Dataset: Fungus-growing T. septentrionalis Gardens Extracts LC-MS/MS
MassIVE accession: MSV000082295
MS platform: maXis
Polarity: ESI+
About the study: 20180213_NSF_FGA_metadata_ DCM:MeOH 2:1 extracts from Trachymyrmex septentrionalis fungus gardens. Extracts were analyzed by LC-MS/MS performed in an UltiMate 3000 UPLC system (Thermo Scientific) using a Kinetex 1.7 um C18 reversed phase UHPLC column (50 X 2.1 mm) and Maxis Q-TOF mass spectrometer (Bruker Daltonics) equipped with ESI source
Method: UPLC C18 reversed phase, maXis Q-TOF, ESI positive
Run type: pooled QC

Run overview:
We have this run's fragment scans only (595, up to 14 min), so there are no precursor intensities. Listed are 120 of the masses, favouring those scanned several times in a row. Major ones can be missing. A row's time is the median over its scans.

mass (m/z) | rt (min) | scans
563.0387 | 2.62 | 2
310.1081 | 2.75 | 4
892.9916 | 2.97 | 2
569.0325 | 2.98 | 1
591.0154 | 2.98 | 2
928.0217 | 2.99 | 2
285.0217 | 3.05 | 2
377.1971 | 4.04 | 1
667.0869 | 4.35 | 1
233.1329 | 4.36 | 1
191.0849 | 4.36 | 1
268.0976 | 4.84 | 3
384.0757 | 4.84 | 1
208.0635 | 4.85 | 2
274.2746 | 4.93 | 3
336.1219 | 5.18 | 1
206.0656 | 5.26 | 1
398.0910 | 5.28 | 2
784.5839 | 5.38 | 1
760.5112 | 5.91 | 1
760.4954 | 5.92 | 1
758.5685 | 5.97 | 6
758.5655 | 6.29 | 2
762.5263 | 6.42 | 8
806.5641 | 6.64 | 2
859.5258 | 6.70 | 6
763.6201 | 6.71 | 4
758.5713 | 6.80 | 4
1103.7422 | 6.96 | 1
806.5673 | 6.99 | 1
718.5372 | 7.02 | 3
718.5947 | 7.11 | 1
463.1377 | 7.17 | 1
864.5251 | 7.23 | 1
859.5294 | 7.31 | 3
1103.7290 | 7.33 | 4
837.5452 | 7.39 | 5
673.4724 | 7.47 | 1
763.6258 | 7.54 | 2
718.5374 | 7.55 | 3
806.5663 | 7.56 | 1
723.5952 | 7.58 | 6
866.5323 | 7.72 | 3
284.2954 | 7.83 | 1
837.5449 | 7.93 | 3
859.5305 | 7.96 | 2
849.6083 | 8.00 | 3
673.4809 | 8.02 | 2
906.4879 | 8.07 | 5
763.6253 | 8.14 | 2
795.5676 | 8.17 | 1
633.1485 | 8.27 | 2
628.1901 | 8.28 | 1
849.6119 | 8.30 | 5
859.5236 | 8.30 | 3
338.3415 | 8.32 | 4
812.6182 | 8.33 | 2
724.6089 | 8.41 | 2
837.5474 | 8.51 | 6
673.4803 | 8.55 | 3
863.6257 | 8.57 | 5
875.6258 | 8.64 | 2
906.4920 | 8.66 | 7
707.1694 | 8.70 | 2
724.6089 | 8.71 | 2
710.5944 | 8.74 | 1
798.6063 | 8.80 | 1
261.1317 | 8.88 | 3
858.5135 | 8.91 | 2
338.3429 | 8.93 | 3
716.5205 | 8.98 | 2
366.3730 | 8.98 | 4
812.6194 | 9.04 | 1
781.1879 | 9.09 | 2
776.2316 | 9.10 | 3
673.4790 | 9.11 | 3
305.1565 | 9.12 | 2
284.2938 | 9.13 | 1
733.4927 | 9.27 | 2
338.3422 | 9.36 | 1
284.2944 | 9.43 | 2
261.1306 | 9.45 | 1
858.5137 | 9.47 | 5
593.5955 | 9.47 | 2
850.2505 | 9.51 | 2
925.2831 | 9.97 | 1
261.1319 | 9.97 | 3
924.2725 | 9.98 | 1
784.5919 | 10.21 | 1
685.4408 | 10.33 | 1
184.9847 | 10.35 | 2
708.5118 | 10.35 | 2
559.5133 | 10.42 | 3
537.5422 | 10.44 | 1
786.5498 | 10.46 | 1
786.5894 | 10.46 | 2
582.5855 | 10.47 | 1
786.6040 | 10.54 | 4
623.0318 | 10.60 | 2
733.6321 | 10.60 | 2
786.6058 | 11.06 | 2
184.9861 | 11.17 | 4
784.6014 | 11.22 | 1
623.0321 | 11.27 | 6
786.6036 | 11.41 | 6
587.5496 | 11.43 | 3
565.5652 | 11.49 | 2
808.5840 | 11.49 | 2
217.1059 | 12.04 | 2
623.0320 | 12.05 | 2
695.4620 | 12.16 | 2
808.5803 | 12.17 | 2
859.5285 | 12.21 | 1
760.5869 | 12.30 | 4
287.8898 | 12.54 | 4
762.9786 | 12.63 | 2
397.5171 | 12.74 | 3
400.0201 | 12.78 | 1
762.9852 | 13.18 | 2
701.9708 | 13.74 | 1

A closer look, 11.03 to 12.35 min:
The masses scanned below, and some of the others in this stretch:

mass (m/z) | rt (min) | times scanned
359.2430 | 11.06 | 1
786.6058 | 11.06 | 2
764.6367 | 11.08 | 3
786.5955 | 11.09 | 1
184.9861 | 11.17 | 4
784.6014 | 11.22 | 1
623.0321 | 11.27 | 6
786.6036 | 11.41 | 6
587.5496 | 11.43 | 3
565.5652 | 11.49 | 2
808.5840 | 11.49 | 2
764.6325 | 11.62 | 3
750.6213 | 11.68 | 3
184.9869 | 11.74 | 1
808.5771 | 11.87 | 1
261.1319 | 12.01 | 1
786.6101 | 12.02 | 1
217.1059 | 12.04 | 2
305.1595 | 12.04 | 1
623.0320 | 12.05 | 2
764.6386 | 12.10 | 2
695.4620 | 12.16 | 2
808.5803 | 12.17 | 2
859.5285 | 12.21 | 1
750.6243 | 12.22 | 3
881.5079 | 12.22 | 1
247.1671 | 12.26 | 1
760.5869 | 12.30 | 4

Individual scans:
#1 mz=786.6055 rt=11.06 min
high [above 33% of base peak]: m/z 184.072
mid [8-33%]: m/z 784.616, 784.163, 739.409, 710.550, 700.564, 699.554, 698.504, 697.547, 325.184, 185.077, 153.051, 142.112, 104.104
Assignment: Ion formula probably C44H85NO8P+. A better scan would help confirm this.

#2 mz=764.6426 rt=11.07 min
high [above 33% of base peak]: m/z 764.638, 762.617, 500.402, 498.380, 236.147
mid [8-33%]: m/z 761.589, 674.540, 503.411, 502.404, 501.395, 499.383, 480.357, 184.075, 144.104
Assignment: [M+H]+ of DGTS 36:2, C46H85NO7 (rule-based lipid annotation).
Assigned peaks: 764.638 C46H86NO7+ precursor; 503.411 C32H55O4+; 502.404 C32H54O4+•; 498.380 C28H52NO6+

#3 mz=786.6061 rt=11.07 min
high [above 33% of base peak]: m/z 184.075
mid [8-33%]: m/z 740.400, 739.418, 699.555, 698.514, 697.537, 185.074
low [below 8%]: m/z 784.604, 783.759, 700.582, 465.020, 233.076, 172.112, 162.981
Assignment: Ion formula probably C44H85NO8P+. A better scan would help confirm this.
Assigned peaks: 698.514 C39H73NO7P+ loss of C5H12O; 697.537 C44H74O4P+; 184.075 C12H10NO+; 172.112 C12H14N+

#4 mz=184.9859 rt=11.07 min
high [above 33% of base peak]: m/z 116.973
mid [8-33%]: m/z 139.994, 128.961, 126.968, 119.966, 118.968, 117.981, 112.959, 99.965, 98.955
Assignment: Likely inorganic or metal-containing ion.

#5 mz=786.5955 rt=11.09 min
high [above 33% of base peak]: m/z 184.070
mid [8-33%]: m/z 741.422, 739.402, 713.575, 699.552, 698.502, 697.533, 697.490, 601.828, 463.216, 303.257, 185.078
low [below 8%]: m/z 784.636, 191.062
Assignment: Ion formula probably C44H85NO8P+.

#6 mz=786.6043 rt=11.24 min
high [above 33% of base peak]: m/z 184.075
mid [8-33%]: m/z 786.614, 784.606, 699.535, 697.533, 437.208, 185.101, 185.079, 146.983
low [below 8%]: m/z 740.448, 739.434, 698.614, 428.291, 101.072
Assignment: Ion formula probably C44H85NO8P+.
Assigned peaks: 699.535 C40H76O7P+ loss of C4H9NO; 697.533 C44H74O4P+; 428.291 C23H43NO4P+

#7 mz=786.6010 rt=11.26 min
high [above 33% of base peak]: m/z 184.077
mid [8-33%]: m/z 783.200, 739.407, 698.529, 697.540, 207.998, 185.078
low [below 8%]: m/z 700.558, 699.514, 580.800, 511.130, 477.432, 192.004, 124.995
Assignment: The ion is C44H85NO8P+. Likely class: Glycerophospholipids.
Assigned peaks: 698.529 C43H73NO4P+; 697.540 C40H76NO6P+•; 477.432 C31H57O3+; 184.077 C12H10NO+

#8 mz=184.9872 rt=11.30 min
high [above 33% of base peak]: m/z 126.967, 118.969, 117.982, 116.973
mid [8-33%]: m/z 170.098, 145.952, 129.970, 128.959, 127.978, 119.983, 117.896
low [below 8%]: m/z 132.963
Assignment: Likely inorganic or metal-containing ion.

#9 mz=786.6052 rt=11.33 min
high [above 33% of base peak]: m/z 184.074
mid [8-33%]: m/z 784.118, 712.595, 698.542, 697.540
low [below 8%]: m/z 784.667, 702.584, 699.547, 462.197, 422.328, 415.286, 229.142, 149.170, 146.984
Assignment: Ion formula probably C44H85NO8P+. A better scan would help confirm this.
Assigned peaks: 712.595 C42H83NO5P+ loss of C2H2O3; 697.540 C40H76NO6P+•; 422.328 C25H44NO4+; 415.286 C26H39O4+; 229.142 C12H21O4+; 184.074 C5H15NO4P+; 146.984 C4H4O4P+

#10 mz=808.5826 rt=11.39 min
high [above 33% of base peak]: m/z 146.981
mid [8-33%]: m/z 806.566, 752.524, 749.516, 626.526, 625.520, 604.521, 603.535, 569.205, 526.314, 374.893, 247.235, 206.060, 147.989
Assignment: Ion C44H84NNaO8P+, likely [M+Na]+ of C44H84NO8P; structure open. Likely class: Glycerophospholipids.
Assigned peaks: 752.524 C40H76NNaO8P+ loss of C4H8; 749.516 C41H75NaO8P+ loss of C3H9N; 206.060 C14H8NO+; 146.981 C2H5NaO4P+

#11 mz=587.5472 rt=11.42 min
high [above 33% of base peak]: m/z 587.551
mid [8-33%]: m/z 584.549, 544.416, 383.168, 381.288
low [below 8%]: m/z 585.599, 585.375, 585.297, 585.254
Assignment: The ion is C36H72N2NaO2+. Another ion of the same compound would help confirm this.

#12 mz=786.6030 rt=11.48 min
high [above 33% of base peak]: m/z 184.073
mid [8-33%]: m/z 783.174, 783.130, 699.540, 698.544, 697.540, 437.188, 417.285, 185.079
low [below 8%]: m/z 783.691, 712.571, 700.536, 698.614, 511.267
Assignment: Level 3: PC 36:2 | C44H84NO8P | [M+H]+. Sum composition; the individual chains are not resolved.
Assigned peaks: 698.544 C40H77NO6P+ loss of C4H8O2; 184.073 C5H15NO4P+

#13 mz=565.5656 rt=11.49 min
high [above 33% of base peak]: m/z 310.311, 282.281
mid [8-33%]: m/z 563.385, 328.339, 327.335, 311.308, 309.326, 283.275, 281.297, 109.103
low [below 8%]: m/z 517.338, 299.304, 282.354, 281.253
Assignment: Likely N-[2-(hexadecanoylamino)ethyl]octadecanamide, CCCCCCCCCCCCCCCCCC(=O)NCCNC(=O)CCCCCCCCCCCCCCC or a close isomer (C36H72N2O2, [M+H]+).
Assigned peaks: 327.335 C20H43N2O+; 311.308 C19H39N2O+; 310.311 C20H40NO+; 309.326 C20H41N2+; 299.304 C18H39N2O+; 283.275 C17H35N2O+; 282.281 C18H36NO+; 281.297 C18H37N2+

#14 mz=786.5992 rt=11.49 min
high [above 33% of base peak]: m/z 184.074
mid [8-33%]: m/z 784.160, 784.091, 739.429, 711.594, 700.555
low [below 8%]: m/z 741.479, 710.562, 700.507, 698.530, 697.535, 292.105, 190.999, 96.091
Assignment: phosphatidylcholine; PC 36:2; C44H84NO8P; [M+H]+.
Assigned peaks: 698.530 C43H73NO4P+; 697.535 C44H74O4P+; 184.074 C5H15NO4P+

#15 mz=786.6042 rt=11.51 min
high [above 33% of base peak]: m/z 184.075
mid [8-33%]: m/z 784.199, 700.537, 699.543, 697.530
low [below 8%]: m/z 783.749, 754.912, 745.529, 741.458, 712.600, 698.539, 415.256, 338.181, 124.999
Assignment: PC 36:2, C44H84NO8P, [M+H]+; phosphatidylcholine by its class-specific fragments.
Assigned peaks: 712.600 C42H83NO5P+ loss of C2H2O3; 697.530 C44H74O4P+; 124.999 C2H6O4P+

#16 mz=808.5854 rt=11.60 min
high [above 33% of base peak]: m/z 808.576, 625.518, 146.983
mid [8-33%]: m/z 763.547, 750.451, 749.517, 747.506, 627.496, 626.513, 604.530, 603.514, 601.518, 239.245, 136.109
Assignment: Ion formula probably C46H83NO8P+. Likely class: Glycerophospholipids.
Assigned peaks: 763.547 C44H78NO7P+•; 749.517 C43H74O8P+ loss of C3H9N; 604.530 C38H70NO4+; 603.514 C35H72O5P+; 601.518 C39H69O4+

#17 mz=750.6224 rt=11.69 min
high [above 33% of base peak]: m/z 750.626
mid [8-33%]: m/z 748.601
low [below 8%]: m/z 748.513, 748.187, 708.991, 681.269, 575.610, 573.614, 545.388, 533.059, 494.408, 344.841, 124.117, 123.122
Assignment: Ion formula probably C45H84NO7+.

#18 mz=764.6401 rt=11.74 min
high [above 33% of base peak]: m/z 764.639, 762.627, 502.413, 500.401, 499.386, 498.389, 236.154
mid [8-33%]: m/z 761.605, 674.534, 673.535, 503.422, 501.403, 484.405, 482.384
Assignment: Ion formula probably C46H86NO7+.

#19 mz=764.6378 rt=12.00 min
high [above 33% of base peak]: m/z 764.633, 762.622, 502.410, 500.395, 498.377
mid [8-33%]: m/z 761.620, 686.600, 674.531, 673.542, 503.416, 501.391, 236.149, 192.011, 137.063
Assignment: [M+H]+ of DGTS 36:2, C46H85NO7 (rule-based lipid annotation).
Assigned peaks: 764.633 C46H86NO7+ precursor; 502.410 C28H56NO6+; 500.395 C28H54NO6+; 498.377 C28H52NO6+; 236.149 C10H22NO5+

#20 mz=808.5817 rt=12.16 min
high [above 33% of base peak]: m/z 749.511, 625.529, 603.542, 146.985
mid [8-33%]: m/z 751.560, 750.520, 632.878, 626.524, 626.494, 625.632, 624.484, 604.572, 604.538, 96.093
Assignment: Likely the lipid PC 36:2 (C44H84NO8P, [M+Na]+).
Assigned peaks: 750.520 C41H76NaO8P+•; 749.511 C41H75NaO8P+ loss of C3H9N; 146.985 C4H4O4P+

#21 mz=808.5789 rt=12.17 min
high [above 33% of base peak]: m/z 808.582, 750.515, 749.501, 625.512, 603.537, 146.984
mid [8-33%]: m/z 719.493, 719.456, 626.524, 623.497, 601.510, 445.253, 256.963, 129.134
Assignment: Likely the lipid PC 36:2 (C44H84NO8P, [M+Na]+).
Assigned peaks: 808.582 C44H84NNaO8P+ precursor; 750.515 C41H76NaO8P+•; 146.984 C4H4O4P+

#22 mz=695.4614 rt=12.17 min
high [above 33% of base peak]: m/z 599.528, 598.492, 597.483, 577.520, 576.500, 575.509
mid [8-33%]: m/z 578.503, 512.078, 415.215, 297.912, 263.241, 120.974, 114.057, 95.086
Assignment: Ion formula probably C37H69NaO8P+.

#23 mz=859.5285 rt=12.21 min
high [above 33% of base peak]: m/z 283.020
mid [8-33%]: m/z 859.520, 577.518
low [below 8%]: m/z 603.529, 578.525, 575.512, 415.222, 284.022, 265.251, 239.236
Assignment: Ion C43H81NaO13P+, likely [M+Na]+ of C43H81O13P; structure open. Likely class: Glycerophospholipids.

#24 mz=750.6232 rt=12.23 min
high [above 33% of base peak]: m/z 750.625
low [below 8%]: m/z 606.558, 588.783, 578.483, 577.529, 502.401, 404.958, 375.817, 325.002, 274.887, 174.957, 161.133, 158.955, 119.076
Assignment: Ion formula probably C45H84NO7+.

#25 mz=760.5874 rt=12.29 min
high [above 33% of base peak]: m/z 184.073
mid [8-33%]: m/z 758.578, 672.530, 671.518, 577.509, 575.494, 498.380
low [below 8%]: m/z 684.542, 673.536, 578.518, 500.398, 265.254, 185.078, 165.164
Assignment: PC 34:1, C42H82NO8P, [M+H]+; phosphatidylcholine by its class-specific fragments. Only the total of carbons and double bonds is known.
Assigned peaks: 672.530 C38H75NO6P+ loss of C4H8O2; 671.518 C42H72O4P+; 575.494 C36H65NO4+•; 265.254 C18H33O+; 184.073 C5H15NO4P+; 165.164 C12H21+

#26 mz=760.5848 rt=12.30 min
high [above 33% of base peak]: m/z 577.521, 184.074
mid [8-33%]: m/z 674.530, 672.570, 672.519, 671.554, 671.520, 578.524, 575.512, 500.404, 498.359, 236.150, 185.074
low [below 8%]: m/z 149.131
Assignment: Fragments are those of a phosphatidylcholine. Mass fits PC 34:1, C42H82NO8P, as [M+H]+.
Assigned peaks: 674.530 C41H73NO4P+; 672.570 C39H79NO5P+ loss of C3H4O3; 672.519 C42H73O4P+•; 671.520 C42H72O4P+; 577.521 C37H69O4+; 498.359 C24H53NO7P+; 236.150 C10H22NO5+; 184.074 C5H15NO4P+

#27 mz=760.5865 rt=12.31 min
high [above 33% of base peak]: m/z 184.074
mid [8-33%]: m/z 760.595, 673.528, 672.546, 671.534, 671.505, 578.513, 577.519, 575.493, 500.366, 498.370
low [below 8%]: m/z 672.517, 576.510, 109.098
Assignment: PC 34:1, C42H82NO8P, [M+H]+; phosphatidylcholine by its class-specific fragments. Only the total of carbons and double bonds is known.
Assigned peaks: 672.517 C41H71NO4P+; 671.505 C38H72O7P+ loss of C4H11NO; 578.513 C36H68NO4+; 577.519 C37H69O4+; 498.370 C28H53NO4P+; 184.074 C5H15NO4P+

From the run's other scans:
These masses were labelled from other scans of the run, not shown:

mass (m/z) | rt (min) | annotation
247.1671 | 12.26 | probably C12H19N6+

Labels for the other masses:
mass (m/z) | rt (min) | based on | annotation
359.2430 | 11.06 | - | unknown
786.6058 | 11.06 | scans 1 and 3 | tentatively C44H85NO8P+
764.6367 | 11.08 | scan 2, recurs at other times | DGTS 36:2, C46H85NO7 [M+H]+ (perhaps background, or a peak's tail)
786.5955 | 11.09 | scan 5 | tentatively C44H85NO8P+
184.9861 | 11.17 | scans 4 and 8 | probably an inorganic or metal-containing ion
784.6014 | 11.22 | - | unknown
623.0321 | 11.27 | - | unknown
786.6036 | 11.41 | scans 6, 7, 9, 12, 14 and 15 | PC 36:2, C44H84NO8P [M+H]+
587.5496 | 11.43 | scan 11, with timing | probably [M+Na]+ of the molecule that gives 565.5652 (likely N-[2-(hexadecanoylamino)ethyl]octadecanamide or an isomer), usually a lab contaminant
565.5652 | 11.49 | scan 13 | likely N-[2-(hexadecanoylamino)ethyl]octadecanamide or an isomer, C36H72N2O2 [M+H]+, usually a lab contaminant
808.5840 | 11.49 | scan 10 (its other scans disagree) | probably C44H84NO8P [M+Na]+
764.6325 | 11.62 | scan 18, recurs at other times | tentatively C46H86NO7+ (perhaps background, or a peak's tail)
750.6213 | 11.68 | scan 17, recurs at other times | tentatively C45H84NO7+ (perhaps background, or a peak's tail)
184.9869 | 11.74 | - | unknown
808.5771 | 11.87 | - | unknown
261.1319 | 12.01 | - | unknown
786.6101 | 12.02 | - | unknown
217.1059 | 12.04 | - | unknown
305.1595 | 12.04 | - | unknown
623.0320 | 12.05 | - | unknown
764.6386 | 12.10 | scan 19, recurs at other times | DGTS 36:2, C46H85NO7 [M+H]+ (perhaps background, or a peak's tail)
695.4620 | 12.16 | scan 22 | tentatively C37H69NaO8P+
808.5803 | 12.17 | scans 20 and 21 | likely PC 36:2, C44H84NO8P [M+Na]+
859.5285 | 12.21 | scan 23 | probably C43H81O13P [M+Na]+
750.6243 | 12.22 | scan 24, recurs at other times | tentatively C45H84NO7+ (perhaps background, or a peak's tail)
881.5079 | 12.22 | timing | probably [M+2Na-H]+ of the molecule that gives 859.5285 (C43H81O13P)
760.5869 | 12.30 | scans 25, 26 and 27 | PC 34:1, C42H82NO8P [M+H]+

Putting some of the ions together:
- At 11.49 min, 2 masses probably come from one molecule, likely N-[2-(hexadecanoylamino)ethyl]octadecanamide or an isomer (C36H72N2O2), usually a lab contaminant: 565.5652 [M+H]+ and 587.5496 [M+Na]+.
- At 12.21 min, 2 masses probably come from one molecule, C43H81O13P: 859.5285 [M+Na]+ and 881.5079 [M+2Na-H]+.